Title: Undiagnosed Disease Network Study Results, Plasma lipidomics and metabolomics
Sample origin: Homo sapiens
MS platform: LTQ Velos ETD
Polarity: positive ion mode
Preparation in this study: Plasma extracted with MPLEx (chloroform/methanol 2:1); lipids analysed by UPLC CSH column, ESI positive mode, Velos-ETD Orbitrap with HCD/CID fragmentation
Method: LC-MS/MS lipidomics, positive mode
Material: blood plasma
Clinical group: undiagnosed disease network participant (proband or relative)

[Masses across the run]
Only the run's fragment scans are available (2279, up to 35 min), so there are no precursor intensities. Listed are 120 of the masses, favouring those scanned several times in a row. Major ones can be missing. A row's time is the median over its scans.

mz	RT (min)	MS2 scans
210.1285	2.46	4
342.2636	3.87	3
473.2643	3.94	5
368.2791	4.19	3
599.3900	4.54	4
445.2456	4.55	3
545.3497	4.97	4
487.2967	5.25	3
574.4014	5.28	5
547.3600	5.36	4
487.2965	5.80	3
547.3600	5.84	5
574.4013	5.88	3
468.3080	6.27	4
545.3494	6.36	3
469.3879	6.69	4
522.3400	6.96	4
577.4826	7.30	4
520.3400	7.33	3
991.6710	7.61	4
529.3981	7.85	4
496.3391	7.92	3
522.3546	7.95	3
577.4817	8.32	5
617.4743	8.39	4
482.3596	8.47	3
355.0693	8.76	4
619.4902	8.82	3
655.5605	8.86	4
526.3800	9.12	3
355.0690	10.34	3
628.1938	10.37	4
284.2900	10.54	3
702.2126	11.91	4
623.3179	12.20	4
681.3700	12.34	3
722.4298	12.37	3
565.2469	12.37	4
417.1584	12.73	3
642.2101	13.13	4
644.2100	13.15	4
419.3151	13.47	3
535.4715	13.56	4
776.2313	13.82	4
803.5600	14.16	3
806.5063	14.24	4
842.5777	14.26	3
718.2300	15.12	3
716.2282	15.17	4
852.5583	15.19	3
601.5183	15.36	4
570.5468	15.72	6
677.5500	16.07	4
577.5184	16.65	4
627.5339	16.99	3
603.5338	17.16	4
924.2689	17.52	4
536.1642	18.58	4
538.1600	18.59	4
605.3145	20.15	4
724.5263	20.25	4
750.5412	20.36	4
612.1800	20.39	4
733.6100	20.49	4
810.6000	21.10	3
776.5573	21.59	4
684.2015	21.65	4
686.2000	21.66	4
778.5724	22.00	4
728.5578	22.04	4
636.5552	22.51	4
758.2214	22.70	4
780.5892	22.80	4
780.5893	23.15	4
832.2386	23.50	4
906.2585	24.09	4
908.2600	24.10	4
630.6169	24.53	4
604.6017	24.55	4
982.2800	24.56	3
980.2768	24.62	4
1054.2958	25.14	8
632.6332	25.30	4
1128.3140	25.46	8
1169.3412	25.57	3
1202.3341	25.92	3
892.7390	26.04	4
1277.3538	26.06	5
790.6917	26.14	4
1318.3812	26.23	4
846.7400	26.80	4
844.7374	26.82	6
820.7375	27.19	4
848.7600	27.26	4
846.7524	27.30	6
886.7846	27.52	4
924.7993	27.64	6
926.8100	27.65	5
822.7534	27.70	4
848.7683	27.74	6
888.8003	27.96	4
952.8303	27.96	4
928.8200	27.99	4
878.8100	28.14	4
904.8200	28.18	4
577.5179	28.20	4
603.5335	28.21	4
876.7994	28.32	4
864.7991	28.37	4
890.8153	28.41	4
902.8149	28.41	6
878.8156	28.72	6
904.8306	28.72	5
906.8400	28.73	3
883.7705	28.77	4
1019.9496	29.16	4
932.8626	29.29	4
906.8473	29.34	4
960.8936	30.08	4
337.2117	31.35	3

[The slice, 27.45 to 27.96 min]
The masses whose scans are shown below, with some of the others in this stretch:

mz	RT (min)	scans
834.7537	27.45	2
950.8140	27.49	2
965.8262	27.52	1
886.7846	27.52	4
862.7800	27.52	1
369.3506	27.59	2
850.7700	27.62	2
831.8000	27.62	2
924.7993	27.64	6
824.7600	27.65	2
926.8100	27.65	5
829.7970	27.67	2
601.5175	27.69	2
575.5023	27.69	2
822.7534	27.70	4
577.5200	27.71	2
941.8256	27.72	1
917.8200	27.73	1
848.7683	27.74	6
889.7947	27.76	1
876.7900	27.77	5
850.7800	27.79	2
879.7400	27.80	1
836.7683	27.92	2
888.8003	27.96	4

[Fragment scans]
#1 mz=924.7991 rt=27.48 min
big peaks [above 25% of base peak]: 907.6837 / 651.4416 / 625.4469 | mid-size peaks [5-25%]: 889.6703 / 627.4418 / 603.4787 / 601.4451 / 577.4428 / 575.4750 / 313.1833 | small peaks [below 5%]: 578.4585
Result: Best ion formula, uncertain: C59H106NO6+. Some main peaks are unassigned, so the spectrum may be mixed.

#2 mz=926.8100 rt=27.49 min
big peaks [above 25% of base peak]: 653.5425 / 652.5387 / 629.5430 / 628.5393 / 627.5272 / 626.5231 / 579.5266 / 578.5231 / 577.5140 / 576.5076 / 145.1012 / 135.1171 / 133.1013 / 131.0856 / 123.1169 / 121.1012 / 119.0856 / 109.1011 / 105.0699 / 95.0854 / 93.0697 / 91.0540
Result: Ion formula C59H106NO6+; adduct and structure open. Class: Glycerolipids. The selected precursor is its M+2 isotope peak.

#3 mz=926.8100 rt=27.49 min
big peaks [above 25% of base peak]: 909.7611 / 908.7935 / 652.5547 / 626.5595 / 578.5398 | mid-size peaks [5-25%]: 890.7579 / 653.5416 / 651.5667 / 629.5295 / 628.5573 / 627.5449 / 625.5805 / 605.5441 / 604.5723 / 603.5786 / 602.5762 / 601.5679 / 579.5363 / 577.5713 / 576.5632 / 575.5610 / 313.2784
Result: Best ion formula, uncertain: C59H106NO6+. The selected precursor is its M+2 isotope peak.

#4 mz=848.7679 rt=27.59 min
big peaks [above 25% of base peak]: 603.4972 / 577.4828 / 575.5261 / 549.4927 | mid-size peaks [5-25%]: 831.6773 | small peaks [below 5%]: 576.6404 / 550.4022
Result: Best ion formula, uncertain: C53H102NO6+.

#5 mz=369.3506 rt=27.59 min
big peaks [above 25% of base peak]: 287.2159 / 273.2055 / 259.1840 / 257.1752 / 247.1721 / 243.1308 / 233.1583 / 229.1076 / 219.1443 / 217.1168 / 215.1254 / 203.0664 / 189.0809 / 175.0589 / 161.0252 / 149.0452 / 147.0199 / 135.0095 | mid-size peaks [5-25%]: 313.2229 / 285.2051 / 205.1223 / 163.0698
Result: Ion formula C27H45+; adduct and structure open. A better scan would help confirm this. Some main peaks are unassigned, so the spectrum may be mixed.

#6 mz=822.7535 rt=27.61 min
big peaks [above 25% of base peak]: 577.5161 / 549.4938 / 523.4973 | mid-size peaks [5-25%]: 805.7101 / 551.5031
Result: Ion formula C51H100NO6+; adduct and structure open.

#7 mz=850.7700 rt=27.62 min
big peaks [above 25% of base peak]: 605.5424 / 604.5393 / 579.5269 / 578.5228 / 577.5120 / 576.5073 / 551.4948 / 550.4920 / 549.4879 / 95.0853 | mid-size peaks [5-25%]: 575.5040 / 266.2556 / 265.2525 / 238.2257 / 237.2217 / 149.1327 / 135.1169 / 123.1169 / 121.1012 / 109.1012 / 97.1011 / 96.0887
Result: Fragments with one fitting formula: 149.1327 C11H17+, 135.1169 C10H15+, 123.1169 C9H15+, 121.1012 C9H13+, 109.1012 C8H13+, 97.1011 C7H13+, 95.0853 C7H11+.

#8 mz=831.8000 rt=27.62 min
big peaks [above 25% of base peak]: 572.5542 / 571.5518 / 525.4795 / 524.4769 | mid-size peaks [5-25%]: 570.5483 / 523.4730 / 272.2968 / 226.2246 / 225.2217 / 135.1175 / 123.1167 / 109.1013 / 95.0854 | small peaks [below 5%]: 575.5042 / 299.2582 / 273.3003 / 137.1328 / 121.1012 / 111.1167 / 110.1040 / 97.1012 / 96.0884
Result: Fragments with one fitting formula: 135.1175 C10H15+, 123.1167 C9H15+, 109.1013 C8H13+, 95.0854 C7H11+.

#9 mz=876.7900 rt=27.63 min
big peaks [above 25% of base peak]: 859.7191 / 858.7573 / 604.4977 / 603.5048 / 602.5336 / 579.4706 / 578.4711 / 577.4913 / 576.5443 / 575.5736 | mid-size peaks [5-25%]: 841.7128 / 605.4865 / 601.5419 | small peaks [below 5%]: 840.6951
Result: Best ion formula, uncertain: C55H104NO6+. The selected precursor is its M+2 isotope peak.

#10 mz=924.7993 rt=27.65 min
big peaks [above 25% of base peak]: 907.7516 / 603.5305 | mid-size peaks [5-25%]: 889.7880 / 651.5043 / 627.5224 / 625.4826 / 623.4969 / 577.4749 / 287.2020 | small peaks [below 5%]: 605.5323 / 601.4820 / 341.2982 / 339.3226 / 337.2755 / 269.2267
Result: Ion formula C59H106NO6+; adduct and structure open. A better scan would help confirm this.

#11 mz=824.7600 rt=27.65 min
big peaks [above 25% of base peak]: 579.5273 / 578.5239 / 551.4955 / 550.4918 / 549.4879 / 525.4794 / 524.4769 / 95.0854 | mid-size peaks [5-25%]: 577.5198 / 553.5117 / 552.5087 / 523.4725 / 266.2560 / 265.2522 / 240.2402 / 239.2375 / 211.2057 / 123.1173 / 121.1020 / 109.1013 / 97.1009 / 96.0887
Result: Best ion formula, uncertain: C51H100NO6+. The selected precursor is its M+2 isotope peak.

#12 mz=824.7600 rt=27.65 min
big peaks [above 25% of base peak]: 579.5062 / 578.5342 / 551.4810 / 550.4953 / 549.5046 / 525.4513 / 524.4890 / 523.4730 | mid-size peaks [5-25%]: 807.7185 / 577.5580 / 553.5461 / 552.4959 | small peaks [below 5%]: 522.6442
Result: Best ion formula, uncertain: C51H100NO6+. The selected precursor is its M+2 isotope peak.

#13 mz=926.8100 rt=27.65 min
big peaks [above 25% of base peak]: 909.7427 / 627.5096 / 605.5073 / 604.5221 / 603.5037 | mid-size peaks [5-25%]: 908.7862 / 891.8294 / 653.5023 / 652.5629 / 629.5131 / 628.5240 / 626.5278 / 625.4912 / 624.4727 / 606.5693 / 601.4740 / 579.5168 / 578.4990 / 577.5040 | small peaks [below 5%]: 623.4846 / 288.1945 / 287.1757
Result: Best ion formula, uncertain: C59H106NO6+. The selected precursor is its M+2 isotope peak.

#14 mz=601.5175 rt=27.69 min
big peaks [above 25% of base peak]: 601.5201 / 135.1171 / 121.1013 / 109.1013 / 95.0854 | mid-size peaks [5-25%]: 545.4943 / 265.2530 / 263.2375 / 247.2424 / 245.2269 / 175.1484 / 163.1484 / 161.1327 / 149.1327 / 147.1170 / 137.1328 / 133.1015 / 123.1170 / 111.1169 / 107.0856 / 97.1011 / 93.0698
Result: Best ion formula, uncertain: C39H69O4+.
Fragment ions:
  93.0698: C7H9+
  95.0854: C7H11+
  97.1011: C7H13+
  107.0856: C8H11+
  109.1013: C8H13+
  111.1169: C8H15+
  121.1013: C9H13+
  123.1170: C9H15+
  133.1015: C10H13+
  135.1171: C10H15+
  137.1328: C10H17+
  147.1170: C11H15+
  149.1327: C11H17+
  161.1327: C12H17+
  163.1484: C12H19+
  175.1484: C13H19+
  245.2269: C18H29+
  247.2424: C18H31+
  263.2375: C18H31O+
  265.2530: C18H33O+
  545.4943: C36H65O3+
  601.5201: C39H69O4+ (precursor)

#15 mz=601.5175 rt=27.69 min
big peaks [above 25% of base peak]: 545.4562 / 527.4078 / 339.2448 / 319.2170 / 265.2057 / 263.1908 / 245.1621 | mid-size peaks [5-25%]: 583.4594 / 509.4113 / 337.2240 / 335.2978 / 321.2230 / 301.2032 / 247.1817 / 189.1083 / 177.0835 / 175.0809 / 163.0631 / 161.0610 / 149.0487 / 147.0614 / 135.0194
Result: Best ion formula, uncertain: C39H69O4+. A better scan would help confirm this. Some main peaks are unassigned, so the spectrum may be mixed.

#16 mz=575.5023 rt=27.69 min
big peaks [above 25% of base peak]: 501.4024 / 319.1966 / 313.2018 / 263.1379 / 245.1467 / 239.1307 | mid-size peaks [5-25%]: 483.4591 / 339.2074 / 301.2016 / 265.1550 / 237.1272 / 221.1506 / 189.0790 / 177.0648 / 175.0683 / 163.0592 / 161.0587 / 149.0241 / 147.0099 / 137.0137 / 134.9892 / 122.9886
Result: Ion formula C37H67O4+; adduct and structure open. A better scan would help confirm this. Some main peaks are unassigned, so the spectrum may be mixed.

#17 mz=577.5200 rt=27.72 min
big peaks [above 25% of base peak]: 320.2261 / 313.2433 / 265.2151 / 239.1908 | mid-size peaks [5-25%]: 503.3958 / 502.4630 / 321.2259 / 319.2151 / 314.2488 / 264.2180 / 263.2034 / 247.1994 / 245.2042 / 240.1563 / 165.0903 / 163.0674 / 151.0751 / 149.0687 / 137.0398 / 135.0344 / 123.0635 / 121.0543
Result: Ion formula C37H69O4+; adduct and structure open. A better scan would help confirm this. Some main peaks are unassigned, so the spectrum may be mixed.

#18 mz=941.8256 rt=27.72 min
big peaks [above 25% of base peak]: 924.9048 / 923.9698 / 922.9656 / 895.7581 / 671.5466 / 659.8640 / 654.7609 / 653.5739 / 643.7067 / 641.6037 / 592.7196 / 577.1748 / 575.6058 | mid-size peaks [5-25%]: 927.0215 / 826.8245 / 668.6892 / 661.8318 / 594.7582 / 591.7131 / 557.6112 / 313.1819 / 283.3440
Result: Ion formula C59H109N2O6+; adduct and structure open. Another ion of the same compound would help confirm this.

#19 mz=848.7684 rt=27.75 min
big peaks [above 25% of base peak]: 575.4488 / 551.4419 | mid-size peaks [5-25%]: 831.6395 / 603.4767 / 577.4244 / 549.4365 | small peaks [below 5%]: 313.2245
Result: Ion formula C53H102NO6+; adduct and structure open. A better scan would help confirm this. Some main peaks are unassigned, so the spectrum may be mixed.

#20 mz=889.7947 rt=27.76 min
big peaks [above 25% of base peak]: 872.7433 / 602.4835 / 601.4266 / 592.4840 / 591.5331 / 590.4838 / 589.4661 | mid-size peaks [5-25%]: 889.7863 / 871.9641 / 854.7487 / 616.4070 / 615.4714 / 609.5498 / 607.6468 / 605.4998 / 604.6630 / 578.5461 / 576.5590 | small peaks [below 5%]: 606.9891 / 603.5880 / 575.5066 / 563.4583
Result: Best ion formula, uncertain: C55H105N2O6+. Another ion of the same compound would help confirm this. Some main peaks are unassigned, so the spectrum may be mixed.

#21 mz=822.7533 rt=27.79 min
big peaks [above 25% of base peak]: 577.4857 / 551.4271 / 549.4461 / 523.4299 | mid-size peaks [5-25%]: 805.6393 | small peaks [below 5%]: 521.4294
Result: Best ion formula, uncertain: C51H100NO6+. A better scan would help confirm this. Some main peaks are unassigned, so the spectrum may be mixed.

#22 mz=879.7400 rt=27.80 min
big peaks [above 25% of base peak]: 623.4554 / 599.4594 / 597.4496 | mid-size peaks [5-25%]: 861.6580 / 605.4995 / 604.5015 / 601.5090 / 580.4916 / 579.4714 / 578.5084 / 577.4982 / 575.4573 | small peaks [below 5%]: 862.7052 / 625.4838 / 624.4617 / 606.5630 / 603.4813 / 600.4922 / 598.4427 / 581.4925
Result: Ion formula C55H100NaO6+; adduct and structure open. A better scan would help confirm this.

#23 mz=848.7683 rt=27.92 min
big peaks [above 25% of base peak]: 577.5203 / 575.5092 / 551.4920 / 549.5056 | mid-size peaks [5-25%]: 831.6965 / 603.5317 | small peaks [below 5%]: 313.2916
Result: Ion formula C53H102NO6+; adduct and structure open. A better scan would help confirm this.

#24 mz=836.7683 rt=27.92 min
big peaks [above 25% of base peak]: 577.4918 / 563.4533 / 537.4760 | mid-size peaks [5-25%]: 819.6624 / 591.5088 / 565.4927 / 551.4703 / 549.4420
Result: Best ion formula, uncertain: C52H102NO6+. A better scan would help confirm this. Some main peaks are unassigned, so the spectrum may be mixed.

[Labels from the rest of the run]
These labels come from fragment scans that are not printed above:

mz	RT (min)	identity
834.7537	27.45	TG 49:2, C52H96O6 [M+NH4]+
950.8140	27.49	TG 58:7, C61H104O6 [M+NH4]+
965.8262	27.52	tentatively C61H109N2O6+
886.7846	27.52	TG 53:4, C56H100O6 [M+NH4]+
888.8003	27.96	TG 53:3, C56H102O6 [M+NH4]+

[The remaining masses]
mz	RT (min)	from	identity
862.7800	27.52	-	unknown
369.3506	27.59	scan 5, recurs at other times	probably C27H45+ (the spectrum may be mixed) (perhaps background, or a peak's tail)
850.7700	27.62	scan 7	unknown
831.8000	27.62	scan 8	unknown
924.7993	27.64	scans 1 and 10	tentatively C59H106NO6+ (the spectrum may be mixed)
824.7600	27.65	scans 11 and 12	perhaps an isotope peak of C51H100NO6+
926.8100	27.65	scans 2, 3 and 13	perhaps an isotope peak of C59H106NO6+
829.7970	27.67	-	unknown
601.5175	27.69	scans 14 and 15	tentatively C39H69O4+
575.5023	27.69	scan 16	probably C37H67O4+ (the spectrum may be mixed)
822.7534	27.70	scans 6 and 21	probably C51H100NO6+
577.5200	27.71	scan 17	probably C37H69O4+ (the spectrum may be mixed)
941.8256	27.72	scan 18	probably C59H109N2O6+
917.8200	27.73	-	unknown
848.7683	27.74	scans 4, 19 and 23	tentatively C53H102NO6+
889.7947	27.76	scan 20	tentatively C55H105N2O6+ (the spectrum may be mixed)
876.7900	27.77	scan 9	perhaps an isotope peak of C55H104NO6+
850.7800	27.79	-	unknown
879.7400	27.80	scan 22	probably C55H100NaO6+
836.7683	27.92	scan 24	tentatively C52H102NO6+ (the spectrum may be mixed)